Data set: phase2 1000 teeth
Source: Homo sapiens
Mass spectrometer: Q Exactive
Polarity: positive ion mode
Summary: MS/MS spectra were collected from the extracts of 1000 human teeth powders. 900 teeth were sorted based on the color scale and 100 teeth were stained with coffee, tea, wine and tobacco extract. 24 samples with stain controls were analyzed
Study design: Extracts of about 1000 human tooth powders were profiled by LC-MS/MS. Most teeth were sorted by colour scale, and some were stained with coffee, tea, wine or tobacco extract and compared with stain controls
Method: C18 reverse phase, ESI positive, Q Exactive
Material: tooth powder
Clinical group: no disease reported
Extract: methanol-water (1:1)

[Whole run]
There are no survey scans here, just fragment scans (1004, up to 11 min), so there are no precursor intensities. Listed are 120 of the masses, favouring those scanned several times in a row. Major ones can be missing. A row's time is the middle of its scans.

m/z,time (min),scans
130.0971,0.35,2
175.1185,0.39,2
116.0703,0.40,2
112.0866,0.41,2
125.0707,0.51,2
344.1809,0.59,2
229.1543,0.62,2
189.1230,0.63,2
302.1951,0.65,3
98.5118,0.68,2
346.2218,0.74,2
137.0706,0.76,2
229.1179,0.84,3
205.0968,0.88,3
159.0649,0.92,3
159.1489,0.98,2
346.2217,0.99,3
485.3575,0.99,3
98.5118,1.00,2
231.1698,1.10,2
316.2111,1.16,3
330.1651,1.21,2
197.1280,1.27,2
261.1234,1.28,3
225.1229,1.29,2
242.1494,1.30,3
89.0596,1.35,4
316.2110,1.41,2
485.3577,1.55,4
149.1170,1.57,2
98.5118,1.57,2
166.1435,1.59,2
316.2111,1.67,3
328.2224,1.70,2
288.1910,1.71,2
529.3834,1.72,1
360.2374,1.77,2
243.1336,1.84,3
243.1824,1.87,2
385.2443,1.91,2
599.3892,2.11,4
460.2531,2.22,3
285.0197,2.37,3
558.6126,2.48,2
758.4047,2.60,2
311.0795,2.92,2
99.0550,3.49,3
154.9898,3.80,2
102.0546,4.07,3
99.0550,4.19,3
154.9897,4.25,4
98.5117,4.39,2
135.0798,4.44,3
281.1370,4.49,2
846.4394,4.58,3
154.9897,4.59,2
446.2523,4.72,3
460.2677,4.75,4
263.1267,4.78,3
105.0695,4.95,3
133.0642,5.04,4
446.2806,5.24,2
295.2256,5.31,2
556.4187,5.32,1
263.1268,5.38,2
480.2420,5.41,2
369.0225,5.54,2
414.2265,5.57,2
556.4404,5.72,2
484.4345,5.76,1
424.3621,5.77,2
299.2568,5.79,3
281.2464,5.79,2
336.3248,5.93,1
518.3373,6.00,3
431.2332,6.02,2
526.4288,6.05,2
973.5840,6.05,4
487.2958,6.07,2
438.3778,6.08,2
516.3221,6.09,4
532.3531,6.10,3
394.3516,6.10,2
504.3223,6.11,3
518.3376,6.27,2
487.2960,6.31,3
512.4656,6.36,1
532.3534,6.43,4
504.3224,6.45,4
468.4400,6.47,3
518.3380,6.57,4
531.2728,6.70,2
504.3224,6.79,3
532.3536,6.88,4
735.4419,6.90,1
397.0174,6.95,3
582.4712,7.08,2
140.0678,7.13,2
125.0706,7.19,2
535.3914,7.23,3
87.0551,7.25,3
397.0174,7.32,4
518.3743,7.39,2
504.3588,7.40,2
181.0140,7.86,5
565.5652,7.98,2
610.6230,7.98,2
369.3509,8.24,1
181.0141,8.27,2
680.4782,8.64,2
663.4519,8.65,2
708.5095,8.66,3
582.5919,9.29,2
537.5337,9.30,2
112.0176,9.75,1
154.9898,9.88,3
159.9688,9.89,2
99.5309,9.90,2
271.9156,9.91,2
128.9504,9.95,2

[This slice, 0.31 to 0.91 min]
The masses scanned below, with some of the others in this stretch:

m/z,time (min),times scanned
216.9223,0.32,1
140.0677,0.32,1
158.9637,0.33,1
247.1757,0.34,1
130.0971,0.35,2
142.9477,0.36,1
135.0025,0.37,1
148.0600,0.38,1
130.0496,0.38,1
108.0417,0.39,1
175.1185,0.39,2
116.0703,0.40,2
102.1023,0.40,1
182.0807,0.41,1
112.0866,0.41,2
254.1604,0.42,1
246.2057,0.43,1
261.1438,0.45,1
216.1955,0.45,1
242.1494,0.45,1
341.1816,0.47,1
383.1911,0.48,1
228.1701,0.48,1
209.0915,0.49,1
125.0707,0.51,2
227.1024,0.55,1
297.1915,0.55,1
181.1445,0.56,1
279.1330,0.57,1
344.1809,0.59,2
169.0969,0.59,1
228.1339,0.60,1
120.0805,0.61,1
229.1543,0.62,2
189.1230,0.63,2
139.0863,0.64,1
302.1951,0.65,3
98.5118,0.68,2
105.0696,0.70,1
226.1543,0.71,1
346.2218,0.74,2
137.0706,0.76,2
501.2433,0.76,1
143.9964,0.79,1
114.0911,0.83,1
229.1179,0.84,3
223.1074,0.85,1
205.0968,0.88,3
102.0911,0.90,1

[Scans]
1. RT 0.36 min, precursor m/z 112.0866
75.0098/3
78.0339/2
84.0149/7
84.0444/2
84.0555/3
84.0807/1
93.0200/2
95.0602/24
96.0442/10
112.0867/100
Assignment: Likely formula C5H9N3 ([M+H]+, ion C5H10N3+).
Candidates for C5H9N3 [M+H]+, with the chance of each:
Histamine, NCCc1c[nH]cn1: 0.27
5-imino-3,4-dihydro-2H-pyridin-6-amine, N=C1CCCN=C1N: 0.16
2,5-dihydropyrrole-1-carboximidamide, N=C(N)N1CC=CC1: 0.03
N=C1CCN=C(N)C1 (in silico): 0.03
other: 0.51
Assigned peaks:
112.0867: precursor
95.0602: C5H7N2+ (loss of NH3)
84.0555: C3H6N3+ (loss of C2H4)

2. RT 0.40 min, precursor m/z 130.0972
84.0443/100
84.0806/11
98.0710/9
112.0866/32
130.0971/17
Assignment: The ion is C5H12N3O+. Possibly formed in the source.
Assigned peaks:
130.0971: precursor
112.0866: C5H10N3+ (loss of H2O)
98.0710: C4H8N3+ (loss of CH4O)
84.0443: C4H6NO+ (loss of CH6N2)

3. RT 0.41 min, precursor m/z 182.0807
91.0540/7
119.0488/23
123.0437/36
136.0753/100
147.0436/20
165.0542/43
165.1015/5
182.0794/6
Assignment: Level 2: Tyrosine | C9H11NO3 | [M+H]+ | NC(Cc1ccc(O)cc1)C(=O)O.
Assigned peaks:
182.0794: precursor
165.0542: C9H9O3+ (loss of NH3)
147.0436: C9H7O2+ (loss of H2O + NH3)
136.0753: C8H10NO+ (loss of CH2O2)
123.0437: C7H7O2+ (loss of C2H5NO)
119.0488: C8H7O+ (loss of CH5NO2)
91.0540: C7H7+ (loss of C2H5NO3)

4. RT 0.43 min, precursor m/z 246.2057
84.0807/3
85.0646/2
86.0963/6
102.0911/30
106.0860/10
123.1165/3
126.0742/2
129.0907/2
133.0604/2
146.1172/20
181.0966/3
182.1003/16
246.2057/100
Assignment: The ion is C13H28NO3+.
Candidates for C13H27NO3 [M+H]+, with the chance of each:
CC1(C)CC(O)CC(C)(C)N1CCOCCO (in silico): 0.20
CC1(C)CC(OCCO)CC(C)(C)N1CCO: 0.07
other: 0.73
Assigned peaks:
246.2057: precursor
146.1172: C7H16NO2+
129.0907: C7H13O2+
123.1165: C9H15+
106.0860: C4H12NO2+
102.0911: C5H12NO+
86.0963: C5H12N+
85.0646: C5H9O+
84.0807: C5H10N+

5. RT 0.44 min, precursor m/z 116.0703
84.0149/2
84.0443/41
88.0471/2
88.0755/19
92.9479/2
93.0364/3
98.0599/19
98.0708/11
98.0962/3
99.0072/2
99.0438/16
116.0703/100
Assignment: The ion is C5H10NO2+. Possibly formed in the source.
Assigned peaks:
116.0703: precursor
99.0438: C5H7O2+ (loss of NH3)
98.0599: C5H8NO+ (loss of H2O)
88.0755: C4H10NO+ (loss of CO)
84.0443: C4H6NO+ (loss of CH4O)

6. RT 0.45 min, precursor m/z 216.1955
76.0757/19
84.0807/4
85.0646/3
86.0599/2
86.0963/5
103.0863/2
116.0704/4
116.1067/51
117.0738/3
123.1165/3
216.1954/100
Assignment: Likely formula C12H25NO2 ([M+H]+, ion C12H26NO2+).
Candidates for C12H25NO2 [M+H]+, with the chance of each:
1-(2-hydroxypropyl)-2,2,6,6-tetramethylpiperidin-4-ol, CC(O)CN1C(C)(C)CC(O)CC1(C)C: 0.09
1-(2-methoxyethyl)-2,2,6,6-tetramethylpiperidin-4-ol, COCCN1C(C)(C)CC(O)CC1(C)C: 0.07
1-(3-hydroxypropyl)-2,2,6,6-tetramethylpiperidin-4-ol, CC1(C)CC(O)CC(C)(C)N1CCCO (in silico): 0.05
other: 0.79
Assigned peaks:
216.1954: precursor
123.1165: C9H15+
116.1067: C6H14NO+
116.0704: C5H10NO2+
86.0963: C5H12N+
86.0599: C4H8NO+
85.0646: C5H9O+
84.0807: C5H10N+
76.0757: C3H10NO+

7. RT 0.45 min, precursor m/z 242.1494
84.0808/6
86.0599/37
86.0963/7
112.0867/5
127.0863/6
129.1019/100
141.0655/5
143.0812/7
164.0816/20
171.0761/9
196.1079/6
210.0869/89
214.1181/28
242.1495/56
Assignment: The ion is C11H20N3O3+.
Assigned peaks:
242.1495: precursor
214.1181: C9H16N3O3+ (loss of C2H4)
196.1079: C9H14N3O2+ (loss of C2H6O)
171.0761: C7H11N2O3+ (loss of C4H9N)
164.0816: C8H10N3O+
143.0812: C6H11N2O2+ (loss of C5H9NO)
141.0655: C6H9N2O2+
129.1019: C6H13N2O+
127.0863: C6H11N2O+
112.0867: C5H10N3+
86.0963: C5H12N+
86.0599: C4H8NO+
84.0808: C5H10N+

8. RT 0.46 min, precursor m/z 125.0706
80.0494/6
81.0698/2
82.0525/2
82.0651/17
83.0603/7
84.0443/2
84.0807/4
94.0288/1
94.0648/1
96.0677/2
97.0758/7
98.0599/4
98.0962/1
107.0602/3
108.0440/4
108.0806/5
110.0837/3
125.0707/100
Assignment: Likely formula C6H8N2O ([M+H]+, ion C6H9N2O+).
Candidates for C6H8N2O [M+H]+, with the chance of each:
4,6-dimethyl-1H-pyrimidin-2-one, Cc1cc(C)[nH]c(=O)n1: 0.07
6-methyl-2-methylidene-1H-pyrimidin-4-one, C=C1NC(=O)C=C(C)N1: 0.06
other: 0.87
Assigned peaks:
125.0707: precursor
108.0440: C6H6NO+ (loss of NH3)
107.0602: C6H7N2+ (loss of H2O)
98.0599: C5H8NO+ (loss of HCN)
97.0758: C5H9N2+ (loss of CO)
94.0288: C5H4NO+ (loss of CH5N)
84.0443: C4H6NO+ (loss of C2H3N)
83.0603: C4H7N2+ (loss of C2H2O)
82.0651: C5H8N+ (loss of HNCO)
80.0494: C5H6N+ (loss of CH3NO)

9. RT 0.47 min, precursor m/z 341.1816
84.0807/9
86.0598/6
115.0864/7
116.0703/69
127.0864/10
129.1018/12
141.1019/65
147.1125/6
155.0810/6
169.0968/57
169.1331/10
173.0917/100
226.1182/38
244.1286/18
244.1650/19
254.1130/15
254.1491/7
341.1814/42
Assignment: Likely formula C15H24N4O5 ([M+H]+, ion C15H25N4O5+). Likely class: Polypeptides.
Candidates for C15H24N4O5 [M+H]+, with the chance of each:
CC(NC(=O)C1CCCN1)C(=O)NCC(=O)N1CCCC1C(=O)O (in silico): 0.21
other: 0.79
Assigned peaks:
341.1814: precursor
254.1491: C12H20N3O3+ (loss of C3H5NO2)
254.1130: C11H16N3O4+ (loss of C4H9NO)
244.1650: C11H22N3O3+ (loss of C4H3NO2)
244.1286: C10H18N3O4+ (loss of C5H7NO)
226.1182: C10H16N3O3+
173.0917: C7H13N2O3+
169.1331: C9H17N2O+
169.0968: C8H13N2O2+
155.0810: C7H11N2O2+
147.1125: C6H15N2O2+
141.1019: C7H13N2O+
129.1018: C6H13N2O+
127.0864: C6H11N2O+
116.0703: C5H10NO2+
115.0864: C5H11N2O+
86.0598: C4H8NO+
84.0807: C5H10N+

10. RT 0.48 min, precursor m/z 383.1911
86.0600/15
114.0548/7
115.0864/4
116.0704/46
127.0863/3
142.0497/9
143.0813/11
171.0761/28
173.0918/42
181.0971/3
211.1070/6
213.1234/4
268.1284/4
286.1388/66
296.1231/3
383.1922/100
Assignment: Likely formula C17H26N4O6 ([M+H]+, ion C17H27N4O6+). Likely class: Carboxylic acids and derivatives.
Candidates for C17H26N4O6 [M+H]+, with the chance of each:
O=C(O)C1CCCN1C(=O)CNC(=O)C1CC(O)CN1C(=O)C1CCCN1 (in silico): 0.22
other: 0.78
Assigned peaks:
383.1922: precursor
296.1231: C13H18N3O5+ (loss of C4H9NO)
286.1388: C12H20N3O5+ (loss of C5H7NO)
268.1284: C12H18N3O4+
213.1234: C10H17N2O3+
211.1070: C10H15N2O3+
181.0971: C9H13N2O2+
173.0918: C7H13N2O3+
171.0761: C7H11N2O3+
143.0813: C6H11N2O2+
142.0497: C6H8NO3+
127.0863: C6H11N2O+
116.0704: C5H10NO2+
115.0864: C5H11N2O+
114.0548: C5H8NO2+
86.0600: C4H8NO+

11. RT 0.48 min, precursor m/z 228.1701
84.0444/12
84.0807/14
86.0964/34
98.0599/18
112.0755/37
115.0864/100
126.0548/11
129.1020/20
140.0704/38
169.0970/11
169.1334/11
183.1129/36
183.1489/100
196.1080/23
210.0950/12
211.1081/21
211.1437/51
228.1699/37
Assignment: Likely formula C11H21N3O2 ([M+H]+, ion C11H22N3O2+).
Assigned peaks:
228.1699: precursor
211.1437: C11H19N2O2+ (loss of NH3)
183.1489: C10H19N2O+ (loss of CH3NO)
183.1129: C9H15N2O2+ (loss of C2H7N)
169.1334: C9H17N2O+ (loss of C2H5NO)
169.0970: C8H13N2O2+ (loss of C3H9N)
140.0704: C7H10NO2+ (loss of C4H12N2)
129.1020: C6H13N2O+ (loss of C5H9NO)
126.0548: C6H8NO2+
115.0864: C5H11N2O+
112.0755: C6H10NO+
98.0599: C5H8NO+
86.0964: C5H12N+
84.0807: C5H10N+
84.0444: C4H6NO+

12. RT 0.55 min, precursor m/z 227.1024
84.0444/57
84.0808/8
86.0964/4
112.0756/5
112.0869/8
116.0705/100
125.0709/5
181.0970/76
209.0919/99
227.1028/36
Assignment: Tentative: PyroGlu-Pro (C10H14N2O4, [M+H]+), O=C1CCC(C(=O)N2CCCC2C(=O)O)N1, or a close isomer.
Assigned peaks:
227.1028: precursor
209.0919: C10H13N2O3+ (loss of H2O)
181.0970: C9H13N2O2+ (loss of CH2O2)
116.0705: C5H10NO2+
86.0964: C5H12N+
84.0444: C4H6NO+

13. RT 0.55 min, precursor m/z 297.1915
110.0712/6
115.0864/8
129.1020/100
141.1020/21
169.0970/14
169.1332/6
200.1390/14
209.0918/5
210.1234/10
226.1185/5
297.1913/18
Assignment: Ion formula probably C14H25N4O3+.
Candidates for C14H24N4O3 [M+H]+, with the chance of each:
CC1NC(=O)C(CCCCN)NC(=O)C2CCCN2C1=O: 0.09
CC1NC(=O)C2CCCN2C(=O)C(CCCN)N(C)C1=O (in silico): 0.05
CC1NC(=O)C2CCCN2C(=O)C(CCCCN)NC1=O (in silico): 0.04
other: 0.82
Assigned peaks:
297.1913: precursor
226.1185: C10H16N3O3+ (loss of C4H9N)
210.1234: C10H16N3O2+ (loss of C4H9NO)
209.0918: C10H13N2O3+ (loss of C4H12N2)
200.1390: C9H18N3O2+ (loss of C5H7NO)
169.1332: C9H17N2O+
169.0970: C8H13N2O2+
141.1020: C7H13N2O+
129.1020: C6H13N2O+
115.0864: C5H11N2O+
110.0712: C5H8N3+

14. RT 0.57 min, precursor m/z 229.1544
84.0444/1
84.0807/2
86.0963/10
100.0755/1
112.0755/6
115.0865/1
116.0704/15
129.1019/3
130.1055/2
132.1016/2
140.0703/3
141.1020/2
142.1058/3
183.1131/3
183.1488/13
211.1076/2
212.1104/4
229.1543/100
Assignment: The ion is C11H21N2O3+. Possibly formed in the source.
Assigned peaks:
229.1543: precursor
183.1488: C10H19N2O+ (loss of CH2O2)
183.1131: C9H15N2O2+ (loss of C2H6O)
141.1020: C7H13N2O+ (loss of C4H8O2)
140.0703: C7H10NO2+ (loss of C4H11NO)
132.1016: C6H14NO2+ (loss of C5H7NO)
129.1019: C6H13N2O+
116.0704: C5H10NO2+
115.0865: C5H11N2O+
112.0755: C6H10NO+
100.0755: C5H10NO+
86.0963: C5H12N+
84.0807: C5H10N+
84.0444: C4H6NO+

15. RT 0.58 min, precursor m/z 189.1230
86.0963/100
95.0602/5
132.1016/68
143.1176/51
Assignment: The ion is C8H17N2O3+.
Assigned peaks:
143.1176: C7H15N2O+ (loss of CH2O2)
132.1016: C6H14NO2+ (loss of C2H3NO)
95.0602: C5H7N2+
86.0963: C5H12N+

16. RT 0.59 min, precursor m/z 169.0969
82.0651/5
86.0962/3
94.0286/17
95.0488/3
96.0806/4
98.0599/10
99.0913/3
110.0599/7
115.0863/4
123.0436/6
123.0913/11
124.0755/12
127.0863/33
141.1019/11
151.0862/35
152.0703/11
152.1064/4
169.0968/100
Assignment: The ion is C8H13N2O2+.
Assigned peaks:
169.0968: precursor
152.0703: C8H10NO2+ (loss of NH3)
151.0862: C8H11N2O+ (loss of H2O)
141.1019: C7H13N2O+ (loss of CO)
127.0863: C6H11N2O+ (loss of C2H2O)
124.0755: C7H10NO+ (loss of CH3NO)
123.0913: C7H11N2+ (loss of CH2O2)
123.0436: C7H7O2+ (loss of CH6N2)
115.0863: C5H11N2O+ (loss of C3H2O)
110.0599: C6H8NO+ (loss of C2H5NO)
99.0913: C5H11N2+ (loss of C3H2O2)
98.0599: C5H8NO+ (loss of C3H5NO)
96.0806: C6H10N+ (loss of C2H3NO2)
95.0488: C6H7O+ (loss of C2H6N2O)
94.0286: C5H4NO+ (loss of C3H9NO)
86.0962: C5H12N+ (loss of C3HNO2)
82.0651: C5H8N+ (loss of C3H5NO2)

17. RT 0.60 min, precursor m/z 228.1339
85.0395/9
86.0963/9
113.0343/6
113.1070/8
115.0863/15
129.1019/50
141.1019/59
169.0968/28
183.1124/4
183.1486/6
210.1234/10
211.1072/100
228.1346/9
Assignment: The ion is C10H18N3O3+.
Candidates for C10H17N3O3 [M+H]+, with the chance of each:
CC(C)CC1NC(=O)C(CC(N)=O)NC1=O: 0.11
Cordycedipeptide A, CCC(C)C1NC(=O)C(CC(N)=O)NC1=O: 0.04
other: 0.85
Assigned peaks:
228.1346: precursor
211.1072: C10H15N2O3+ (loss of NH3)
210.1234: C10H16N3O2+ (loss of H2O)
183.1124: C9H15N2O2+ (loss of CH3NO)
169.0968: C8H13N2O2+ (loss of C2H5NO)
141.1019: C7H13N2O+ (loss of C3H5NO2)
129.1019: C6H13N2O+ (loss of C4H5NO2)
115.0863: C5H11N2O+
113.1070: C6H13N2+
113.0343: C4H5N2O2+
86.0963: C5H12N+
85.0395: C3H5N2O+

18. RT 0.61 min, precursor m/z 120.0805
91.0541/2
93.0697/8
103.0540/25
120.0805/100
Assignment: The ion is C8H10N+. Possibly formed in the source.
Assigned peaks:
120.0805: precursor
103.0540: C8H7+ (loss of NH3)
93.0697: C7H9+ (loss of HCN)
91.0541: C7H7+ (loss of CH3N)

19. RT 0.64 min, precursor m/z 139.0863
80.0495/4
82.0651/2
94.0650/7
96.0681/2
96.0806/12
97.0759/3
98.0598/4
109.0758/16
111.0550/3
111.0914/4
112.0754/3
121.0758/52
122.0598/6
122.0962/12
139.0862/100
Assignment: Likely formula C7H10N2O ([M+H]+, ion C7H11N2O+).
Assigned peaks:
139.0862: precursor
122.0598: C7H8NO+ (loss of NH3)
121.0758: C7H9N2+ (loss of H2O)
112.0754: C6H10NO+ (loss of HCN)
111.0914: C6H11N2+ (loss of CO)
111.0550: C5H7N2O+ (loss of C2H4)
109.0758: C6H9N2+ (loss of CH2O)
98.0598: C5H8NO+ (loss of C2H3N)
97.0759: C5H9N2+ (loss of C2H2O)
96.0806: C6H10N+ (loss of HNCO)
94.0650: C6H8N+ (loss of CH3NO)
82.0651: C5H8N+ (loss of C2H3NO)
80.0495: C5H6N+ (loss of C2H5NO)

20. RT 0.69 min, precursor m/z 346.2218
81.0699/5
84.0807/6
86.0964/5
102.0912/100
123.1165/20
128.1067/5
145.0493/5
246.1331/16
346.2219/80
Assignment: Likely formula C17H31NO6 ([M+H]+, ion C17H32NO6+).
Candidates for C17H31NO6 [M+H]+, with the chance of each:
CC1(C)CC(OC(=O)CCC(=O)OCCO)CC(C)(C)N1CCO (in silico): 0.16
CC1(C)CC(OCCOC(=O)CCC(=O)O)CC(C)(C)N1CCO (in silico): 0.05
other: 0.79
Assigned peaks:
346.2219: precursor
246.1331: C11H20NO5+
145.0493: C6H9O4+
128.1067: C7H14NO+
123.1165: C9H15+
102.0912: C5H12NO+
86.0964: C5H12N+
84.0807: C5H10N+
81.0699: C6H9+

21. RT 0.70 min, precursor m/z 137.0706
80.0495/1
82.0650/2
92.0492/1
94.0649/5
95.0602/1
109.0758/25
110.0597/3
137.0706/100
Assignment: The ion is C7H9N2O+.
Assigned peaks:
137.0706: precursor
110.0597: C6H8NO+ (loss of HCN)
109.0758: C6H9N2+ (loss of CO)
95.0602: C5H7N2+ (loss of C2H2O)
94.0649: C6H8N+ (loss of HNCO)
92.0492: C6H6N+ (loss of CH3NO)
82.0650: C5H8N+ (loss of C2HNO)
80.0495: C5H6N+ (loss of C2H3NO)

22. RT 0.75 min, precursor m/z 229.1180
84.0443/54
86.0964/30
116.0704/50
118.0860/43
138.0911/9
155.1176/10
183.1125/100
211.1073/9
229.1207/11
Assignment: Formula C10H16N2O4, ion [M+H]+. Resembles Pyroglutamylvaline (CC(C)C(NC(=O)C1CCC(=O)N1)C(=O)O) but not peak for peak; possibly an isomer.
Assigned peaks:
211.1073: C10H15N2O3+ (loss of H2O)
183.1125: C9H15N2O2+ (loss of CH2O2)
155.1176: C8H15N2O+ (loss of C2H2O3)
138.0911: C8H12NO+ (loss of C2H5NO3)
118.0860: C5H12NO2+
116.0704: C5H10NO2+
86.0964: C5H12N+
84.0443: C4H6NO+

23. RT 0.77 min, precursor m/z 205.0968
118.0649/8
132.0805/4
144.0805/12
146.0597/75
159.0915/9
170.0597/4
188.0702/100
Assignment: Tryptophan, C11H12N2O2, [M+H]+, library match (level 2). SMILES NC(Cc1c[nH]c2ccccc12)C(=O)O Could also be O=C(O)CNCc1c[nH]c2ccccc12.
Assigned peaks:
188.0702: C11H10NO2+ (loss of NH3)
170.0597: C11H8NO+ (loss of H2O + NH3)
159.0915: C10H11N2+ (loss of CH2O2)
146.0597: C9H8NO+ (loss of C2H5NO)
144.0805: C10H10N+ (loss of CH3NO2)
132.0805: C9H10N+ (loss of C2H3NO2)
118.0649: C8H8N+ (loss of C3H5NO2)

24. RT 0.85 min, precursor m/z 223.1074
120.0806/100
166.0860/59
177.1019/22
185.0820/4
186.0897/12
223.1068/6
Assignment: Glycyl-L-phenylalanine, C11H14N2O3, [M+H]+, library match (level 2). SMILES NCC(=O)NC(Cc1ccccc1)C(=O)O.
Assigned peaks:
223.1068: precursor
177.1019: C10H13N2O+ (loss of CH2O2)
166.0860: C9H12NO2+ from *NC(Cc1ccccc1)C(=O)O
120.0806: C8H10N+ phenylalanine immonium

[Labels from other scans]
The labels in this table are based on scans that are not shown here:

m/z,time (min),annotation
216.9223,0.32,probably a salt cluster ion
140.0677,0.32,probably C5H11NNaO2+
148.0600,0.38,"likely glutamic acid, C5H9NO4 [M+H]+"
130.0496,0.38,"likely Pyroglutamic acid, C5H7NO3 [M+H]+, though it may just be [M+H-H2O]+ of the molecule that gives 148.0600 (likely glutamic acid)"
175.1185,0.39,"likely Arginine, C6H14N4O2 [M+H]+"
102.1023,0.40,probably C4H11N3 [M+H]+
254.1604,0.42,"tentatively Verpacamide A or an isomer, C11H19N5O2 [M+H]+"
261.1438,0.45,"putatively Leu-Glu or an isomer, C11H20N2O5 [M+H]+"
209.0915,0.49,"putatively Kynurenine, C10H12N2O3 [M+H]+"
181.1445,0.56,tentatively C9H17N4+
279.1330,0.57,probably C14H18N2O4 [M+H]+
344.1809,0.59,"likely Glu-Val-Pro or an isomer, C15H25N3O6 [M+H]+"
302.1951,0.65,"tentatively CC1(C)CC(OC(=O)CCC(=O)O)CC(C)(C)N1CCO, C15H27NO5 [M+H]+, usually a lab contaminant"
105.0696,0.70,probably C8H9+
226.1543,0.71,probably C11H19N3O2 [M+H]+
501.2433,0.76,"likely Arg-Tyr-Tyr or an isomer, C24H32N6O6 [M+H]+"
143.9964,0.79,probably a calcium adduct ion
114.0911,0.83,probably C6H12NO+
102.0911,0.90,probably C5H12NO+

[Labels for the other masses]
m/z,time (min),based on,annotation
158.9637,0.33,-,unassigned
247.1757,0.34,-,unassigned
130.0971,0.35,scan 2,C5H12N3O+
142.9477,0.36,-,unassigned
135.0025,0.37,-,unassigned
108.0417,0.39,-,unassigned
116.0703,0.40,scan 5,C5H10NO2+
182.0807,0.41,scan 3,"putatively Tyrosine, C9H11NO3 [M+H]+"
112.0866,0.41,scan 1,probably C5H9N3 [M+H]+
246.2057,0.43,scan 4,C13H28NO3+
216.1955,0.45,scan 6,probably C12H25NO2 [M+H]+
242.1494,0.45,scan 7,C11H20N3O3+
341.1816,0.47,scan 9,probably C15H24N4O5 [M+H]+
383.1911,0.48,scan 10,probably C17H26N4O6 [M+H]+
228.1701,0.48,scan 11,probably C11H21N3O2 [M+H]+
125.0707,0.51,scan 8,probably C6H8N2O [M+H]+
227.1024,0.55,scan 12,"tentatively PyroGlu-Pro or an isomer, C10H14N2O4 [M+H]+"
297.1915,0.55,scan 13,tentatively C14H25N4O3+
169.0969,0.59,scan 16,C8H13N2O2+
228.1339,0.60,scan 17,C10H18N3O3+
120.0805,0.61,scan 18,C8H10N+
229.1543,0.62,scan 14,C11H21N2O3+
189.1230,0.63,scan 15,C8H17N2O3+
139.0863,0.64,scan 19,probably C7H10N2O [M+H]+
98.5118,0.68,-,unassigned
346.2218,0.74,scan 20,probably C17H31NO6 [M+H]+
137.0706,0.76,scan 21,C7H9N2O+
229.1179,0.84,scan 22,"tentatively Pyroglutamylvaline or an isomer, C10H16N2O4 [M+H]+"
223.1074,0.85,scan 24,"putatively Glycyl-L-phenylalanine, C11H14N2O3 [M+H]+"
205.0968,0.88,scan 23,"putatively Tryptophan or an isomer, C11H12N2O2 [M+H]+"